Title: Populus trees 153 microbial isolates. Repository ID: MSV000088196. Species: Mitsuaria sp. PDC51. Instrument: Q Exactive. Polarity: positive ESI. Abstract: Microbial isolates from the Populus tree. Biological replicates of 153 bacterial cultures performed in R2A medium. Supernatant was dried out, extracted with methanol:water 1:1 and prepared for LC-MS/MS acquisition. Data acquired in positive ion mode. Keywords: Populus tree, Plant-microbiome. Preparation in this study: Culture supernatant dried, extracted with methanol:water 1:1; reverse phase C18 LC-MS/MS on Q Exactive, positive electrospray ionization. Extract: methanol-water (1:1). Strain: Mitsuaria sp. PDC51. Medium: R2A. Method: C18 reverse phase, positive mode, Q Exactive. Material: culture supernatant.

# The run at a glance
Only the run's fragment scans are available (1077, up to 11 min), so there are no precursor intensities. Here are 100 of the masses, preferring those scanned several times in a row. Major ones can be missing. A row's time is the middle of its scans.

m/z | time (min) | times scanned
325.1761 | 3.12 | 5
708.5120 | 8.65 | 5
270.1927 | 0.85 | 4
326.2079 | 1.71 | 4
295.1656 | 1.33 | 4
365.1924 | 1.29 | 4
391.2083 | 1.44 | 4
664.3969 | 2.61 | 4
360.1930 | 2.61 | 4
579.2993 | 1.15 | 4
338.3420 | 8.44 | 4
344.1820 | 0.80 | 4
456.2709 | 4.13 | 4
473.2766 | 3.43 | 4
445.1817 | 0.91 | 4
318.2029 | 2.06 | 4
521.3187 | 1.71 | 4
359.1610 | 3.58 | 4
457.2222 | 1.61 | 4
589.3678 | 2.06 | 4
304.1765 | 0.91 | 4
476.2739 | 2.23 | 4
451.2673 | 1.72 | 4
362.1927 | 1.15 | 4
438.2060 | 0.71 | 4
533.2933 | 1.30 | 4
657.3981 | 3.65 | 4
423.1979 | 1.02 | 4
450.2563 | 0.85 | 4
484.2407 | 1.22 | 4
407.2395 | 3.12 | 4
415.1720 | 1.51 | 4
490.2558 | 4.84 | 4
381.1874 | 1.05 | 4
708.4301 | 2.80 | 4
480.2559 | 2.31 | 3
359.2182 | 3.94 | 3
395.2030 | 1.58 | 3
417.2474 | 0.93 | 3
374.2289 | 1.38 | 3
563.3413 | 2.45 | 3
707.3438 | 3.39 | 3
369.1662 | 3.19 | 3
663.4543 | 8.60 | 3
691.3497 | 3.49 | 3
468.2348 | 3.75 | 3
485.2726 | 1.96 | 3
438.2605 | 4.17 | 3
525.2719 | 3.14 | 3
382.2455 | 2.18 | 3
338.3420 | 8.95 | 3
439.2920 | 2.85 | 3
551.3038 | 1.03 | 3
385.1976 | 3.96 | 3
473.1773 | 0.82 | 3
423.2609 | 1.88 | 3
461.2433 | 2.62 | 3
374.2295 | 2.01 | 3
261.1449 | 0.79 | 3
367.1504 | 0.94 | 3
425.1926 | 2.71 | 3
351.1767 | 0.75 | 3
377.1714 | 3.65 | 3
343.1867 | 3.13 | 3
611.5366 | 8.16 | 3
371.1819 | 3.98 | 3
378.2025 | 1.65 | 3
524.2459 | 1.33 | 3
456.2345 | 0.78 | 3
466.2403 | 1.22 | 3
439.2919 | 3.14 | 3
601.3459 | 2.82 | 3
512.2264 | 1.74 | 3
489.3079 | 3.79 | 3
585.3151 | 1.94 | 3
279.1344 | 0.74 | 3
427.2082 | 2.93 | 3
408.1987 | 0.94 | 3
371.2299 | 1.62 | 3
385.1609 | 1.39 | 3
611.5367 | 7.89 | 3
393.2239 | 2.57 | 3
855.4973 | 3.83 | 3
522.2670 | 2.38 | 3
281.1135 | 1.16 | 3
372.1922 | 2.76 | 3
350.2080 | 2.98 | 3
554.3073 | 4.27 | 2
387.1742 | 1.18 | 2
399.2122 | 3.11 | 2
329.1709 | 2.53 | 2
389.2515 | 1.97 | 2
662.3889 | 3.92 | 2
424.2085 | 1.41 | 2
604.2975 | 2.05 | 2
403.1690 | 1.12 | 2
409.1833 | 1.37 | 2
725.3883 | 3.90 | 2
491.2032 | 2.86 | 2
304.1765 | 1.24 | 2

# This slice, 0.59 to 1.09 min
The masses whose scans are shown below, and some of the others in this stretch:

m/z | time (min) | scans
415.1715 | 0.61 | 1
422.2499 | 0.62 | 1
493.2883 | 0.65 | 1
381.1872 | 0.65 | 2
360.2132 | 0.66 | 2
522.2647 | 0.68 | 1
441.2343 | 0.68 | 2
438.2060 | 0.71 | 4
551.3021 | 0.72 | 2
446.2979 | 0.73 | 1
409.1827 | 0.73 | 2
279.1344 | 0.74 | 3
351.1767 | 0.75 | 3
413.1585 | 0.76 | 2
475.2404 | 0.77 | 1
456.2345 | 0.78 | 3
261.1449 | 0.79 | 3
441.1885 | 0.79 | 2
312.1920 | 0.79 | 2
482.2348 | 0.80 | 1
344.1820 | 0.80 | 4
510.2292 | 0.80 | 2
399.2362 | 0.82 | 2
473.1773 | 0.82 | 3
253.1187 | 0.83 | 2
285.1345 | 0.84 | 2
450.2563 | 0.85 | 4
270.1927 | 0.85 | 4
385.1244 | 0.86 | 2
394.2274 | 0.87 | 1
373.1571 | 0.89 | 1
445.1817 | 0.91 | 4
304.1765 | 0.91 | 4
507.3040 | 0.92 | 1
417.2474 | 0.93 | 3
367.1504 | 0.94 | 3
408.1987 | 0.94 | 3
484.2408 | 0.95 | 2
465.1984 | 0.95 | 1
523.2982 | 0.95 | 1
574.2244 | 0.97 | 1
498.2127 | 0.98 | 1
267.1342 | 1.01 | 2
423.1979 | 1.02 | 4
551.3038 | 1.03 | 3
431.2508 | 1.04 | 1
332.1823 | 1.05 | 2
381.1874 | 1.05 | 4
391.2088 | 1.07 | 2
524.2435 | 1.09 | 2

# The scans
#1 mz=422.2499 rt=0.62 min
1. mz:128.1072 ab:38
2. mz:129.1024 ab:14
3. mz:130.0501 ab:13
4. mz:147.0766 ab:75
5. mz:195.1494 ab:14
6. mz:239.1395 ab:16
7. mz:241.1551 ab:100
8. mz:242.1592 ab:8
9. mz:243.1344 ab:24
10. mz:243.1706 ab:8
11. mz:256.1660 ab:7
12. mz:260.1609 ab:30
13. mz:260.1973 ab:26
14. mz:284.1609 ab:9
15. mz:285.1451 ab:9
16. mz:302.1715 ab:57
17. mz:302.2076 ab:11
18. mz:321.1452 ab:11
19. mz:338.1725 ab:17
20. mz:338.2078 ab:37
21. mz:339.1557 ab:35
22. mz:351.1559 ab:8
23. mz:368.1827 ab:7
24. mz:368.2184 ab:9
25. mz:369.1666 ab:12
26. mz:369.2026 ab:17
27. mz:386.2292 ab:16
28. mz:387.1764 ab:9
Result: C18H36N3O8+; most likely C18H35N3O8 as [M+H]+. No structure assigned. (p = 0.90).
Peak formulas, by exact mass: m/z 128.1072 C7H14NO+ | m/z 130.0501 C5H8NO3+ | m/z 147.0766 C5H11N2O3+ | m/z 195.1494 C11H19N2O+ | m/z 241.1551 C12H21N2O3+ | m/z 243.1344 C11H19N2O4+ | m/z 243.1706 C12H23N2O3+ | m/z 256.1660 C12H22N3O3+ | m/z 260.1609 C11H22N3O4+ | m/z 260.1973 C12H26N3O3+ | m/z 302.1715 C13H24N3O5+ | m/z 302.2076 C14H28N3O4+ | m/z 338.2078 C17H28N3O4+ | m/z 368.2184 C18H30N3O5+ (3 H2O lost) | m/z 369.2026 C18H29N2O6+ (2 H2O + NH3 lost) | m/z 386.2292 C18H32N3O6+ (2 H2O lost)

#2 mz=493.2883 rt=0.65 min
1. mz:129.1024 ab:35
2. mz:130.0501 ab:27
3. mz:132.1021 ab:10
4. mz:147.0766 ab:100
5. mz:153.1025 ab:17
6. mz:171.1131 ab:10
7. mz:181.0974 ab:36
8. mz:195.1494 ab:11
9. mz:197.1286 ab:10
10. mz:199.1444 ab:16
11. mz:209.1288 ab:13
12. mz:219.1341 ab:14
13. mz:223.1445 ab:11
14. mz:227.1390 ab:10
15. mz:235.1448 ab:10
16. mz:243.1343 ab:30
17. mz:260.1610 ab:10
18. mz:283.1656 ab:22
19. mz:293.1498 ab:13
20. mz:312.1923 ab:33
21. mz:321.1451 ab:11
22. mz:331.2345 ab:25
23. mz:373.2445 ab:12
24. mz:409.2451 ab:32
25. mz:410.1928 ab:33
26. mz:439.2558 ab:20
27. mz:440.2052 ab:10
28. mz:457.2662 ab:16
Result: Mass differences fit 2 H2O to 457.2662, 3 H2O to 439.2558, C6H10O5 to 331.2345. Low-mass fragments fit 171.1131 C8H15N2O2+, 153.1025 C8H13N2O+, 147.0766 C5H11N2O3+, 132.1021 C6H14NO2+, 130.0501 C5H8NO3+. No confident formula. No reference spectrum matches.

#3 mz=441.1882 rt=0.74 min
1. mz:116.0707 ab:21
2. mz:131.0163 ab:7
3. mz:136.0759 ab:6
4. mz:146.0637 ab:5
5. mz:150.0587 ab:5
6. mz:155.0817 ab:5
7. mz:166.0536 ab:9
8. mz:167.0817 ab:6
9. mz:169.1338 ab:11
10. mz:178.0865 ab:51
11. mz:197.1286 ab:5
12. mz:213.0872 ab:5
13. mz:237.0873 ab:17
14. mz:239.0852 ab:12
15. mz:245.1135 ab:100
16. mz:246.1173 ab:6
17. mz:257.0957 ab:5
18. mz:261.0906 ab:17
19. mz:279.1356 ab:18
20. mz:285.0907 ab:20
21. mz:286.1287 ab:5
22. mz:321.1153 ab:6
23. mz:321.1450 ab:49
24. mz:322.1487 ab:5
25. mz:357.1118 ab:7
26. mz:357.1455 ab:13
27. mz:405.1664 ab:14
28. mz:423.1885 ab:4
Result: C20H29N2O9+; most likely C20H28N2O9 as [M+H]+. No structure assigned. A better scan would help confirm this. (p = 0.74).
Peak formulas, by exact mass: m/z 116.0707 C5H10NO2+ | m/z 136.0759 C8H10NO+ | m/z 155.0817 C7H11N2O2+ | m/z 167.0817 C8H11N2O2+ | m/z 169.1338 C9H17N2O+ | m/z 178.0865 C10H12NO2+ | m/z 197.1286 C10H17N2O2+ | m/z 213.0872 C9H13N2O4+ | m/z 237.0873 C11H13N2O4+ | m/z 239.0852 C19H11+ | m/z 245.1135 C10H17N2O5+ | m/z 261.0906 C18H13O2+ | m/z 286.1287 C13H20NO6+ | m/z 321.1450 C16H21N2O5+ | m/z 357.1455 C19H21N2O5+ | m/z 405.1664 C20H25N2O7+ (2 H2O lost)

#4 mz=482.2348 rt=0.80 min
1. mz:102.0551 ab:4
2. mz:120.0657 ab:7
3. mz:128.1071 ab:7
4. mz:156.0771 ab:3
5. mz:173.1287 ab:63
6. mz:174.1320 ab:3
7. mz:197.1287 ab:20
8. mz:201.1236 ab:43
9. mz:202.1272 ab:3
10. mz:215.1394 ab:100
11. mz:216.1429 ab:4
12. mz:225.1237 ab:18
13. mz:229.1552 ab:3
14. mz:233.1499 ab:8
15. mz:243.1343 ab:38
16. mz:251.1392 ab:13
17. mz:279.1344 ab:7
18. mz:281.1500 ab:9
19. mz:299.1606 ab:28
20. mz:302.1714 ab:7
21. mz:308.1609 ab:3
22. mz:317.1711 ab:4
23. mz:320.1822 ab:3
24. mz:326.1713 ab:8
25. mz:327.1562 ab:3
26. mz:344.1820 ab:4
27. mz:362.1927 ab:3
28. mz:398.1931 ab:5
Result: Best ion formula, uncertain: C19H36N3O11+. (p = 0.68).
Peak formulas, by exact mass: m/z 128.1071 C7H14NO+ | m/z 173.1287 C8H17N2O2+ | m/z 197.1287 C10H17N2O2+ | m/z 201.1236 C9H17N2O3+ | m/z 215.1394 C10H19N2O3+ | m/z 225.1237 C11H17N2O3+ | m/z 233.1499 C10H21N2O4+ | m/z 243.1343 C11H19N2O4+ | m/z 251.1392 C13H19N2O3+ | m/z 299.1606 C14H23N2O5+ | m/z 302.1714 C13H24N3O5+ | m/z 317.1711 C14H25N2O6+ | m/z 398.1931 C18H28N3O7+

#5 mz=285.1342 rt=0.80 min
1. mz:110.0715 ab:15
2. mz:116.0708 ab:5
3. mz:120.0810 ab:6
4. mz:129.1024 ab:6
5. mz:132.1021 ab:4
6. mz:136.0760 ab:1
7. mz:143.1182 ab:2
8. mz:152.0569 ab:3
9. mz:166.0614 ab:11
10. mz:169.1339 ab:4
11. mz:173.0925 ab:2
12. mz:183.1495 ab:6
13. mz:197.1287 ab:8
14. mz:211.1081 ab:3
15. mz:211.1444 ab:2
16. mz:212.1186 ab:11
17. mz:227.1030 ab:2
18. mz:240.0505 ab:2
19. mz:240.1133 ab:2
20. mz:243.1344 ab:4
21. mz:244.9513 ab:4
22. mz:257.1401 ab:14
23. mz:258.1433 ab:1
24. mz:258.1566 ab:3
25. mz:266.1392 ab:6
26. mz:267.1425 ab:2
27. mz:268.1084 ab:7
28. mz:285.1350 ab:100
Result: Tentatively CYCLO(-HIS-PHE), O=C1NC(Cc2cnc[nH]2)C(=O)NC1Cc1ccccc1 or a related isomer (C15H16N4O2, [M+H]+). (p = 0.60).
Peak formulas, by exact mass: m/z 110.0715 C5H8N3+ | m/z 116.0708 C5H10NO2+ | m/z 136.0760 C8H10NO+ | m/z 166.0614 C7H8N3O2+ | m/z 212.1186 C13H14N3+ (C2H3NO2 lost) | m/z 240.1133 C14H14N3O+ (CH3NO lost) | m/z 257.1401 C14H17N4O+ (CO lost) | m/z 268.1084 C15H14N3O2+ (NH3 lost) | m/z 285.1350 C15H17N4O2+ (precursor)

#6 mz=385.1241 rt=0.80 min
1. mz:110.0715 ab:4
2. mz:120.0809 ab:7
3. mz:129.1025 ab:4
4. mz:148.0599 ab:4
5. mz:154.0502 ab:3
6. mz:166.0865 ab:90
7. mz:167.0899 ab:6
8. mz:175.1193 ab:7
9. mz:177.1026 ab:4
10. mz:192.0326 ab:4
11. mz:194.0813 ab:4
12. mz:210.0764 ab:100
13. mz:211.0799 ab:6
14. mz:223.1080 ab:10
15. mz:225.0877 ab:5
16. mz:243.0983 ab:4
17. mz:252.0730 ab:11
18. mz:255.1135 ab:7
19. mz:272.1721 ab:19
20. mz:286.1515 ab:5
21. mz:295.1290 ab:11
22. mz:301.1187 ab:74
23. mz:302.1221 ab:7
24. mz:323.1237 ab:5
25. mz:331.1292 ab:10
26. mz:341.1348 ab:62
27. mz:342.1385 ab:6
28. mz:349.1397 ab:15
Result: Mass differences fit CO2 to 341.1348. No confident formula. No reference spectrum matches.

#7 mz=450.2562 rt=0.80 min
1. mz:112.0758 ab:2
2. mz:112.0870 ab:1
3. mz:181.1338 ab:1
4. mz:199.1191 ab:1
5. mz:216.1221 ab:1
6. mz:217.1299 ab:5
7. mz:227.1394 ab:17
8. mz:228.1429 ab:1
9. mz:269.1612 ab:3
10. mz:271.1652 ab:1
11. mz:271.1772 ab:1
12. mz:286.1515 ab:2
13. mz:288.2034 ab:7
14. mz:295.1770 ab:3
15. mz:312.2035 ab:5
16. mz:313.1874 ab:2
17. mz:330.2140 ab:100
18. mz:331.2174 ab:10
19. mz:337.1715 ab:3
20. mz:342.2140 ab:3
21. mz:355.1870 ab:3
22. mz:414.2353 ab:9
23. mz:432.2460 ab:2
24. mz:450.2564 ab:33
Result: No confident formula. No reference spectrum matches.

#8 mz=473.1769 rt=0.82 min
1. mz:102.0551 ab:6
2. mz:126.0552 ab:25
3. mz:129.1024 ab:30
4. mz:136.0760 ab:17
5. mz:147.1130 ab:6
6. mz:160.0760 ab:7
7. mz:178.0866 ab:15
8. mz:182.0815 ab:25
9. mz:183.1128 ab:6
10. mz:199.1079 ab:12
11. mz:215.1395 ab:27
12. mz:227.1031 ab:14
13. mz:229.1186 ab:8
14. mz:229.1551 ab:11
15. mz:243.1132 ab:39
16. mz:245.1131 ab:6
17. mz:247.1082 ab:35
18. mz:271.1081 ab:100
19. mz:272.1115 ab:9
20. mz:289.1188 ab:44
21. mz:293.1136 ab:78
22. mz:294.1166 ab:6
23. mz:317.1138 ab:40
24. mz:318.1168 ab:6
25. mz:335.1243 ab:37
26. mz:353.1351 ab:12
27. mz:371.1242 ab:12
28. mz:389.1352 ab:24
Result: C20H29N2O11+; most likely C20H28N2O11 as [M+H]+. No structure assigned. (p = 0.89).
Peak formulas, by exact mass: m/z 102.0551 C4H8NO2+ | m/z 126.0552 C6H8NO2+ | m/z 136.0760 C8H10NO+ | m/z 147.1130 C6H15N2O2+ | m/z 160.0760 C10H10NO+ | m/z 178.0866 C10H12NO2+ | m/z 182.0815 C9H12NO3+ | m/z 183.1128 C9H15N2O2+ | m/z 199.1079 C9H15N2O3+ | m/z 215.1395 C10H19N2O3+ | m/z 227.1031 C10H15N2O4+ | m/z 229.1186 C10H17N2O4+ | m/z 229.1551 C11H21N2O3+ | m/z 243.1132 C14H15N2O2+ | m/z 245.1131 C10H17N2O5+ | m/z 247.1082 C13H15N2O3+ | m/z 289.1188 C15H17N2O4+ | m/z 293.1136 C14H17N2O5+ | m/z 335.1243 C16H19N2O6+ | m/z 353.1351 C16H21N2O7+ | m/z 371.1242 C19H19N2O6+ | m/z 389.1352 C19H21N2O7+

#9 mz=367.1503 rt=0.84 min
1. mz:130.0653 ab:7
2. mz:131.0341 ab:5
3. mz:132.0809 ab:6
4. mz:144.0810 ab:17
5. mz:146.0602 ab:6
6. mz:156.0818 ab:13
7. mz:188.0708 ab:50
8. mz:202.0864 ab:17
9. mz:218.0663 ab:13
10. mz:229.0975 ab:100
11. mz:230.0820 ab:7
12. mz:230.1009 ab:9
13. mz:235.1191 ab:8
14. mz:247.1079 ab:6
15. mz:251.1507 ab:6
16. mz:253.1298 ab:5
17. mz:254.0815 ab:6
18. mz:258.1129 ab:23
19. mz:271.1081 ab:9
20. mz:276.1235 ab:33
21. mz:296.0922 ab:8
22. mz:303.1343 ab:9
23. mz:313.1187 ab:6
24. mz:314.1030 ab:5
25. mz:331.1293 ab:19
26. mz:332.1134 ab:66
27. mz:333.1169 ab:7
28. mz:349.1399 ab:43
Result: Likely 1-beta-D-Glucopyranosyl-L-tryptophan, NC(Cc1cn(C2OC(CO)C(O)C(O)C2O)c2ccccc12)C(=O)O or a close isomer (C17H22N2O7, [M+H]+). (p = 0.84).
Peak formulas, by exact mass: m/z 130.0653 C9H8N+ | m/z 131.0341 C5H7O4+ | m/z 132.0809 C9H10N+ | m/z 144.0810 C10H10N+ | m/z 146.0602 C9H8NO+ | m/z 156.0818 C11H10N+ | m/z 188.0708 C11H10NO2+ | m/z 202.0864 C12H12NO2+ | m/z 218.0663 C8H12NO6+ | m/z 229.0975 C13H13N2O2+ | m/z 230.0820 C13H12NO3+ | m/z 247.1079 C13H15N2O3+ | m/z 254.0815 C15H12NO3+ | m/z 258.1129 C15H16NO3+ | m/z 271.1081 C15H15N2O3+ | m/z 276.1235 C15H18NO4+ (C2H5NO3 lost) | m/z 296.0922 C17H14NO4+ | m/z 303.1343 C16H19N2O4+ (CH2O2 + H2O lost) | m/z 313.1187 C17H17N2O4+ (3 H2O lost) | m/z 314.1030 C17H16NO5+ (2 H2O + NH3 lost) | m/z 331.1293 C17H19N2O5+ (2 H2O lost) | m/z 332.1134 C17H18NO6+ (H2O + NH3 lost) | m/z 349.1399 C17H21N2O6+ (H2O lost)

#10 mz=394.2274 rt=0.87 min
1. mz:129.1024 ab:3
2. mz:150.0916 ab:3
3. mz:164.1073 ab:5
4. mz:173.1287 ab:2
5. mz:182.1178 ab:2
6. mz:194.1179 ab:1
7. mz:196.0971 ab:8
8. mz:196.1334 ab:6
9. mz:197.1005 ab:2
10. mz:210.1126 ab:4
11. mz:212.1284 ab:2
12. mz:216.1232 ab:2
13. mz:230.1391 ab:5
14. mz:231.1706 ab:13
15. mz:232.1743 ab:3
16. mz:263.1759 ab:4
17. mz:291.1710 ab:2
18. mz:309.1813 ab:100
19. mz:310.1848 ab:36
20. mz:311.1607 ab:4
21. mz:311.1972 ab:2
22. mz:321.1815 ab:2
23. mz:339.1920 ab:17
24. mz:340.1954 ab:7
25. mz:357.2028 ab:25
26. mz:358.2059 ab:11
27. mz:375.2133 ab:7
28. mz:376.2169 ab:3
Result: C17H33N2O8+; most likely C17H32N2O8 as [M+H]+. No structure assigned. The selected precursor is its M+1 isotope peak. (p = 0.74)

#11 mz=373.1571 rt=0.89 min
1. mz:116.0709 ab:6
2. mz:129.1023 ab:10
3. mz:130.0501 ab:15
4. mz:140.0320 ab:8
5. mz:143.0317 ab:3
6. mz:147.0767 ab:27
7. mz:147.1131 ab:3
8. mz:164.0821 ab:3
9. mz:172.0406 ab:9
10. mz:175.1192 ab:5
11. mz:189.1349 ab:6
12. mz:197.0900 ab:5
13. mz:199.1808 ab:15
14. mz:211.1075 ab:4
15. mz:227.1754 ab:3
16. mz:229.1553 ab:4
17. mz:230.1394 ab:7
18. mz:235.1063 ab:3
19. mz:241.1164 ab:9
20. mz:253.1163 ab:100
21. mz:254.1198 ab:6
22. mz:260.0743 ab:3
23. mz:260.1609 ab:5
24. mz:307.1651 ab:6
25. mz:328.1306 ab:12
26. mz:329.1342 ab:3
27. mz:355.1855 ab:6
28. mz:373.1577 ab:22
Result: C14H26N2NaO8+; most likely C14H26N2O8 as [M+Na]+. No structure assigned. Another ion of the same compound would help confirm this. (p = 0.82).
Peak formulas, by exact mass: m/z 116.0709 C5H10NO2+ | m/z 130.0501 C5H8NO3+ | m/z 140.0320 C4H7NNaO3+ | m/z 147.0767 C5H11N2O3+ | m/z 197.0900 C7H14N2NaO3+ | m/z 199.1808 C11H23N2O+ | m/z 230.1394 C11H20NO4+ | m/z 241.1164 C9H18N2NaO4+ | m/z 253.1163 C10H18N2NaO4+ | m/z 373.1577 C14H26N2NaO8+ (precursor)

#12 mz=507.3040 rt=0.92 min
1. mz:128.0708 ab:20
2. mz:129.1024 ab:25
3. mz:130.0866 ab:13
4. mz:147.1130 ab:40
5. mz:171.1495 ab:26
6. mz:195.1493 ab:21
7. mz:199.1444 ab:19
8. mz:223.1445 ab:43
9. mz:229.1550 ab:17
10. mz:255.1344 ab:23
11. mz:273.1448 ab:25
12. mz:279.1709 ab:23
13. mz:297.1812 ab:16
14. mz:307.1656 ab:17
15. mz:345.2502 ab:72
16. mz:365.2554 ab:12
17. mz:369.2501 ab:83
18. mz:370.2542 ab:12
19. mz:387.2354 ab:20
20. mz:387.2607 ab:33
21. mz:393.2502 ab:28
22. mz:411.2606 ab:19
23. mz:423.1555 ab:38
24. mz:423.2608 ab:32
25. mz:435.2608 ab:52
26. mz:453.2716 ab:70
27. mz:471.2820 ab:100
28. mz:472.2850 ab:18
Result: Best ion formula, uncertain: C22H43N4O9+. (p = 0.64).
Peak formulas, by exact mass: m/z 128.0708 C6H10NO2+ | m/z 130.0866 C6H12NO2+ | m/z 147.1130 C6H15N2O2+ | m/z 171.1495 C9H19N2O+ | m/z 195.1493 C11H19N2O+ | m/z 199.1444 C10H19N2O2+ | m/z 223.1445 C12H19N2O2+ | m/z 229.1550 C11H21N2O3+ | m/z 255.1344 C12H19N2O4+ | m/z 273.1448 C12H21N2O5+ | m/z 297.1812 C15H25N2O4+ | m/z 345.2502 C16H33N4O4+ | m/z 365.2554 C19H33N4O3+ | m/z 387.2354 C15H35N2O9+ | m/z 387.2607 C18H35N4O5+ | m/z 453.2716 C22H37N4O6+ (3 H2O lost) | m/z 471.2820 C22H39N4O7+ (2 H2O lost)

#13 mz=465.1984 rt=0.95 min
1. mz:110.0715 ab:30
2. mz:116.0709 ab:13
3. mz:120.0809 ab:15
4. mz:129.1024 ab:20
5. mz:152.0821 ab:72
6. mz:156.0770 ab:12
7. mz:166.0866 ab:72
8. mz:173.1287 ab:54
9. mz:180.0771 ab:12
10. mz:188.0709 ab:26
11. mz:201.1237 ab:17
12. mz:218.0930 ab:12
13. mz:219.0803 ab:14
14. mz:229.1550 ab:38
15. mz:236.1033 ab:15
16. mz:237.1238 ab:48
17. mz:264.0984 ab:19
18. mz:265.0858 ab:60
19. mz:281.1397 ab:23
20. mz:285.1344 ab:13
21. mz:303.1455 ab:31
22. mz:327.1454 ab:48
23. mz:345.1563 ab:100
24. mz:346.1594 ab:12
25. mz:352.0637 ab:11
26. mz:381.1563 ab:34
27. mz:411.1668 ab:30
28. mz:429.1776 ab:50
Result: Mass differences fit 2 H2O to 429.1776, 3 H2O to 411.1668, C6H10O5 to 303.1455, C6H12O6 to 285.1344. Low-mass fragments fit 173.1287 C8H17N2O2+, 166.0866 C9H12NO2+, 156.0770 C6H10N3O2+, 152.0821 C7H10N3O+, 116.0709 C5H10NO2+, 110.0715 C5H8N3+. Tentative formulas, best first: C21H29N4O8+, score 0.38. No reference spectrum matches.

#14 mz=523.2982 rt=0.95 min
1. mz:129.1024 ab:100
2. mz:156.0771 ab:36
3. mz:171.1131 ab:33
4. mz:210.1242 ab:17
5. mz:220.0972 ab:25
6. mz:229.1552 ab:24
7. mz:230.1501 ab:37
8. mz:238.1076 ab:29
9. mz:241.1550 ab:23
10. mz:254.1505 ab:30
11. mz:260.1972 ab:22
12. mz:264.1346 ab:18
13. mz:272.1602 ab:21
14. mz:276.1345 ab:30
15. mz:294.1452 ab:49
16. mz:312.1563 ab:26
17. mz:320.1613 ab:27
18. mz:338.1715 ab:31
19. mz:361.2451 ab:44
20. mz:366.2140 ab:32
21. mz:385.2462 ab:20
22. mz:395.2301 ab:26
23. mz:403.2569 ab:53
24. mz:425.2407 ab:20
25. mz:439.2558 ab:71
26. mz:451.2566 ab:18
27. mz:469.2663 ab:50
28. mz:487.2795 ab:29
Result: Best ion formula, uncertain: C22H43N4O10+. (p = 0.75).
Peak formulas, by exact mass: m/z 156.0771 C6H10N3O2+ | m/z 171.1131 C8H15N2O2+ | m/z 210.1242 C10H16N3O2+ | m/z 220.0972 C12H14NO3+ | m/z 229.1552 C11H21N2O3+ | m/z 230.1501 C10H20N3O3+ | m/z 238.1076 C12H16NO4+ | m/z 241.1550 C12H21N2O3+ | m/z 254.1505 C12H20N3O3+ | m/z 260.1972 C12H26N3O3+ | m/z 264.1346 C13H18N3O3+ | m/z 272.1602 C12H22N3O4+ | m/z 276.1345 C14H18N3O3+ | m/z 312.1563 C16H24O6+• | m/z 361.2451 C16H33N4O5+ | m/z 366.2140 C16H32NO8+ | m/z 395.2301 C19H31N4O5+ | m/z 425.2407 C20H33N4O6+ | m/z 451.2566 C22H35N4O6+ | m/z 469.2663 C22H37N4O7+ (3 H2O lost)

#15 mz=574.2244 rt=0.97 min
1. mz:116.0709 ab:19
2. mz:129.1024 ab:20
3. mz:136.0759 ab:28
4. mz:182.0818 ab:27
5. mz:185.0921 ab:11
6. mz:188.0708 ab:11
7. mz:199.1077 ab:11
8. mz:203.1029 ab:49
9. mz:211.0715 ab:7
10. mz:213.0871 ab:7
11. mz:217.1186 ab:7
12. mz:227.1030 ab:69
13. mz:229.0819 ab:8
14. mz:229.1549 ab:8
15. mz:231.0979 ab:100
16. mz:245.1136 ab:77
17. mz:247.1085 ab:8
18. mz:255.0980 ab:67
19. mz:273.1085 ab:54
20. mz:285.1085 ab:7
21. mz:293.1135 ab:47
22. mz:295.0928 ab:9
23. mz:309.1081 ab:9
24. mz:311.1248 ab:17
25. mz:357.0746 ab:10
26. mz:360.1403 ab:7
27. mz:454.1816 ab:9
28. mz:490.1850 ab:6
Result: Low-mass fragments fit 136.0759 C8H10NO+, 116.0709 C5H10NO2+. Tentative formulas, best first: C24H36N3O13+, score 0.26. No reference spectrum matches.

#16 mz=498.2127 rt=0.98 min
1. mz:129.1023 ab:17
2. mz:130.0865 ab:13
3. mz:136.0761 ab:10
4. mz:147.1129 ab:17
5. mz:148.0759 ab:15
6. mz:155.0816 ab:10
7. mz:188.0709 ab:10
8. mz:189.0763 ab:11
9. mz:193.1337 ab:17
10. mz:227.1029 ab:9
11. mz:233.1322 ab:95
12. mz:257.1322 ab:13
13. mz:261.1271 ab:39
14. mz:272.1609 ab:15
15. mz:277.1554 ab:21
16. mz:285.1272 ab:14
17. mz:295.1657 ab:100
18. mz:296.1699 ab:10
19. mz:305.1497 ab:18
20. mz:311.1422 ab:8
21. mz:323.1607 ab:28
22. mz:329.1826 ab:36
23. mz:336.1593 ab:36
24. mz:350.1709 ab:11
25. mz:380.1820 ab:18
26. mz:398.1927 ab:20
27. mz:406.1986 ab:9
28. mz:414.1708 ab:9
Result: Best ion formula, uncertain: C19H36N3O10S+. (p = 0.75).
Peak formulas, by exact mass: m/z 130.0865 C6H12NO2+ | m/z 136.0761 C8H10NO+ | m/z 147.1129 C6H15N2O2+ | m/z 148.0759 C9H10NO+ | m/z 155.0816 C7H11N2O2+ | m/z 188.0709 C11H10NO2+ | m/z 189.0763 C8H13O5+ | m/z 193.1337 C11H17N2O+ | m/z 227.1029 C10H15N2O4+ | m/z 257.1322 C12H21N2O2S+ | m/z 272.1609 C12H22N3O4+ | m/z 285.1272 C13H21N2O3S+ | m/z 295.1657 C15H23N2O4+ | m/z 305.1497 C16H21N2O4+ | m/z 323.1607 C16H23N2O5+ | m/z 329.1826 C16H27NO6+• | m/z 336.1593 C13H26N3O5S+ | m/z 350.1709 C17H24N3O5+ | m/z 380.1820 C18H26N3O6+ | m/z 398.1927 C18H28N3O7+ | m/z 414.1708 C18H28N3O6S+

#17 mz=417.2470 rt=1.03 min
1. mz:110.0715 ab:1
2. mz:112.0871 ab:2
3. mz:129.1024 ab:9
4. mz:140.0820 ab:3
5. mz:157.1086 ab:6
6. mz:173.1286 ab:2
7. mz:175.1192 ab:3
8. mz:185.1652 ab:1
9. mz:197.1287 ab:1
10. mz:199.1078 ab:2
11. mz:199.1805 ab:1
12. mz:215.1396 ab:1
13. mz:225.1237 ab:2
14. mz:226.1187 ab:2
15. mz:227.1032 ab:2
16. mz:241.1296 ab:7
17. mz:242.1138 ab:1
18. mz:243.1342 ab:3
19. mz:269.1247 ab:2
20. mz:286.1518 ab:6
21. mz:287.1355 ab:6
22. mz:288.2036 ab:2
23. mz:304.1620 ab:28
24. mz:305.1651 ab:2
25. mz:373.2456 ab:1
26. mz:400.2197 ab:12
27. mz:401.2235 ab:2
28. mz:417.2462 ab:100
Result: C17H33N6O6+; most likely C17H32N6O6 as [M+H]+. No structure assigned. (p = 0.85).
Peak formulas, by exact mass: m/z 110.0715 C5H8N3+ | m/z 112.0871 C5H10N3+ | m/z 140.0820 C6H10N3O+ | m/z 157.1086 C6H13N4O+ | m/z 173.1286 C8H17N2O2+ | m/z 175.1192 C6H15N4O2+ | m/z 185.1652 C10H21N2O+ | m/z 197.1287 C10H17N2O2+ | m/z 199.1078 C9H15N2O3+ | m/z 199.1805 C11H23N2O+ | m/z 215.1396 C10H19N2O3+ | m/z 225.1237 C11H17N2O3+ | m/z 226.1187 C10H16N3O3+ | m/z 241.1296 C10H17N4O3+ | m/z 242.1138 C10H16N3O4+ | m/z 243.1342 C11H19N2O4+ | m/z 269.1247 C11H17N4O4+ | m/z 286.1518 C11H20N5O4+ | m/z 287.1355 C11H19N4O5+ | m/z 288.2036 C12H26N5O3+ | m/z 304.1620 C11H22N5O5+ | m/z 400.2197 C17H30N5O6+ (NH3 lost) | m/z 417.2462 C17H33N6O6+ (precursor)

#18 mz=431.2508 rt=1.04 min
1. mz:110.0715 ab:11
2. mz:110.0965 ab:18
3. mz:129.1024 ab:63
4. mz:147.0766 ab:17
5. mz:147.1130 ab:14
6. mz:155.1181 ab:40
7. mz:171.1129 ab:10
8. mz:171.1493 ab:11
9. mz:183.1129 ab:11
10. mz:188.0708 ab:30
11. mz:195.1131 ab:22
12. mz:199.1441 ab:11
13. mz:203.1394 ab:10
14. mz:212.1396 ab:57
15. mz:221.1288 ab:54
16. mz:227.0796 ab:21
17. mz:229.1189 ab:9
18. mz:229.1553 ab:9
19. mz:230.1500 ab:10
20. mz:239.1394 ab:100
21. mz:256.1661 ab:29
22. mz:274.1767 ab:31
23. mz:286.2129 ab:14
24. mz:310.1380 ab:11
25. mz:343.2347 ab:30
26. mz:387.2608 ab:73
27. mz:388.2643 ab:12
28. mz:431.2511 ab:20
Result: C19H35N4O7+; most likely C19H34N4O7 as [M+H]+. No structure assigned. (p = 0.85).
Peak formulas, by exact mass: m/z 110.0715 C5H8N3+ | m/z 110.0965 C7H12N+ | m/z 147.0766 C5H11N2O3+ | m/z 147.1130 C6H15N2O2+ | m/z 155.1181 C8H15N2O+ | m/z 171.1129 C8H15N2O2+ | m/z 171.1493 C9H19N2O+ | m/z 183.1129 C9H15N2O2+ | m/z 188.0708 C11H10NO2+ | m/z 195.1131 C10H15N2O2+ | m/z 199.1441 C10H19N2O2+ | m/z 203.1394 C9H19N2O3+ | m/z 212.1396 C10H18N3O2+ | m/z 221.1288 C12H17N2O2+ | m/z 227.0796 C10H13NO5+• | m/z 229.1189 C10H17N2O4+ | m/z 229.1553 C11H21N2O3+ | m/z 230.1500 C10H20N3O3+ | m/z 239.1394 C12H19N2O3+ | m/z 256.1661 C12H22N3O3+ | m/z 274.1767 C12H24N3O4+ | m/z 286.2129 C14H28N3O3+ | m/z 343.2347 C16H31N4O4+ (C3H4O3 lost) | m/z 387.2608 C18H35N4O5+ (CO2 lost) | m/z 431.2511 C19H35N4O7+ (precursor)

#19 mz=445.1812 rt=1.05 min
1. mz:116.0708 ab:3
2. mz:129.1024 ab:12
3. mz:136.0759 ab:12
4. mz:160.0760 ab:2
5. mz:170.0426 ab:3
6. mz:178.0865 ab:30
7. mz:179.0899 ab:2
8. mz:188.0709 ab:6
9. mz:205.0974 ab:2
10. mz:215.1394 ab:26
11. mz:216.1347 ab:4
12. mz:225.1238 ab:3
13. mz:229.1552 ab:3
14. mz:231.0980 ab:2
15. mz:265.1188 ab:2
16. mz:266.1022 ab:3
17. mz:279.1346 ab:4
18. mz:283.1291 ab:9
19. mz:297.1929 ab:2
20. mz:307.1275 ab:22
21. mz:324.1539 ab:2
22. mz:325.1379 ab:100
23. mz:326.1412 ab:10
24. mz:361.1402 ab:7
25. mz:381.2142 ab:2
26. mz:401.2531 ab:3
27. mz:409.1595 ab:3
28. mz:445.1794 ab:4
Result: C19H29N2O10+; most likely C19H28N2O10 as [M+H]+. No structure assigned. A better scan would help confirm this. (p = 0.79).
Peak formulas, by exact mass: m/z 136.0759 C8H10NO+ | m/z 178.0865 C10H12NO2+ | m/z 188.0709 C11H10NO2+ | m/z 215.1394 C10H19N2O3+ | m/z 283.1291 C13H19N2O5+ | m/z 361.1402 C18H21N2O6+ | m/z 445.1794 C19H29N2O10+ (precursor)

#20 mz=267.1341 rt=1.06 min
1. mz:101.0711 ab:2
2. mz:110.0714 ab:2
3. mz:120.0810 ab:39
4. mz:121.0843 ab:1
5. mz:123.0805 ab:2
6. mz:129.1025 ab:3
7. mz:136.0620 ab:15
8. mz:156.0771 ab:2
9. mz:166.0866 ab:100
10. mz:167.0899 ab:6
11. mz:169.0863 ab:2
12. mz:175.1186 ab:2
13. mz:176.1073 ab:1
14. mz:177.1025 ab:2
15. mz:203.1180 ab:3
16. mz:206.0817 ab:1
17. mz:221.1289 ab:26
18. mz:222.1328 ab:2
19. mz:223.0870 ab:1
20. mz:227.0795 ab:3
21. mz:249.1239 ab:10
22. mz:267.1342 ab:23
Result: Likely H-Thr-Phe-OH, CC(O)C(N)C(=O)NC(Cc1ccccc1)C(=O)O or a close isomer (C13H18N2O4, [M+H]+). (p = 0.84). Likely class: Carboxylic acids and derivatives.
Peak formulas, by exact mass: m/z 166.0866 C9H12NO2+ | m/z 221.1289 C12H17N2O2+ (CH2O2 lost) | m/z 249.1239 C13H17N2O3+ (H2O lost) | m/z 267.1342 C13H19N2O4+ (precursor)

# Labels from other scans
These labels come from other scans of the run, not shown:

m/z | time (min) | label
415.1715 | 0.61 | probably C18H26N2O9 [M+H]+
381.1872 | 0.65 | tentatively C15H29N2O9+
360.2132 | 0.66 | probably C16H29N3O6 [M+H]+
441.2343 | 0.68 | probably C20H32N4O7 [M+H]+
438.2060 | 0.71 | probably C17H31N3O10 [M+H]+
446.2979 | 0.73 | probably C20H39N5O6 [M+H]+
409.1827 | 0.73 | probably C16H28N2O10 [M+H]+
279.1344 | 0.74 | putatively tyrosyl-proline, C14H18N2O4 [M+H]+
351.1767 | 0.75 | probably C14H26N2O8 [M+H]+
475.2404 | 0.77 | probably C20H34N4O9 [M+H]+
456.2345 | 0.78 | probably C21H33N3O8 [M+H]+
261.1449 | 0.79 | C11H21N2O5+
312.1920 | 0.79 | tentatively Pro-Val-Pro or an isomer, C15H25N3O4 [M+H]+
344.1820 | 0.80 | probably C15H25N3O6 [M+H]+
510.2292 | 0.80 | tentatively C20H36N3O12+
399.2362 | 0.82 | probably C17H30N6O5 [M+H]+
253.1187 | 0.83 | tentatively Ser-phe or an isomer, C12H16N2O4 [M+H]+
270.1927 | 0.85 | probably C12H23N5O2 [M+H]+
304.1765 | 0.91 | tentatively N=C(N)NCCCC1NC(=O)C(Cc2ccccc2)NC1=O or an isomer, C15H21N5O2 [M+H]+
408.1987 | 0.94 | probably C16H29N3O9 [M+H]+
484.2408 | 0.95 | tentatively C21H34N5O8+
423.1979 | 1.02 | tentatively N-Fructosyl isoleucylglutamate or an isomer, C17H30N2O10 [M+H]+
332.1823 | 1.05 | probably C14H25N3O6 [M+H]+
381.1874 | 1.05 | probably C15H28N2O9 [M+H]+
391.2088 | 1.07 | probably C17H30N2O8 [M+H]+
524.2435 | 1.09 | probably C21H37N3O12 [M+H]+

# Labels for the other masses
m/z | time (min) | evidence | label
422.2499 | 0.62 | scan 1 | probably C18H35N3O8 [M+H]+
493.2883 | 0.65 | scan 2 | not assigned
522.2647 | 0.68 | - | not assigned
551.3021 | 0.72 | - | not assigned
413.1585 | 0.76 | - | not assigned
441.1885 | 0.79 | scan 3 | probably C20H28N2O9 [M+H]+
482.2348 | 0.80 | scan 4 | tentatively C19H36N3O11+
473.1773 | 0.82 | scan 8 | probably C20H28N2O11 [M+H]+
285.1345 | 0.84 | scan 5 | tentatively CYCLO(-HIS-PHE) or an isomer, C15H16N4O2 [M+H]+
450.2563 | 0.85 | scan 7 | not assigned
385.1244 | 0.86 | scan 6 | not assigned
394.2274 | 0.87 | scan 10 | perhaps an isotope peak of C17H33N2O8+
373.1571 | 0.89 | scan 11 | probably C14H26N2O8 [M+Na]+
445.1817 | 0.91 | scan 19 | probably C19H28N2O10 [M+H]+
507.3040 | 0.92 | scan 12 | tentatively C22H43N4O9+
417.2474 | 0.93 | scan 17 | probably C17H32N6O6 [M+H]+
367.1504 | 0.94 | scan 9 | likely 1-beta-D-Glucopyranosyl-L-tryptophan or an isomer, C17H22N2O7 [M+H]+
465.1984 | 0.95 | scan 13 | not assigned
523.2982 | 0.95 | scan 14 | tentatively C22H43N4O10+
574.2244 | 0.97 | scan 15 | not assigned
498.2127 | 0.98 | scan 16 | tentatively C19H36N3O10S+
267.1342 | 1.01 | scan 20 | likely H-Thr-Phe-OH or an isomer, C13H18N2O4 [M+H]+
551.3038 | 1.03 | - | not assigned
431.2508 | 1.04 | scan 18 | probably C19H34N4O7 [M+H]+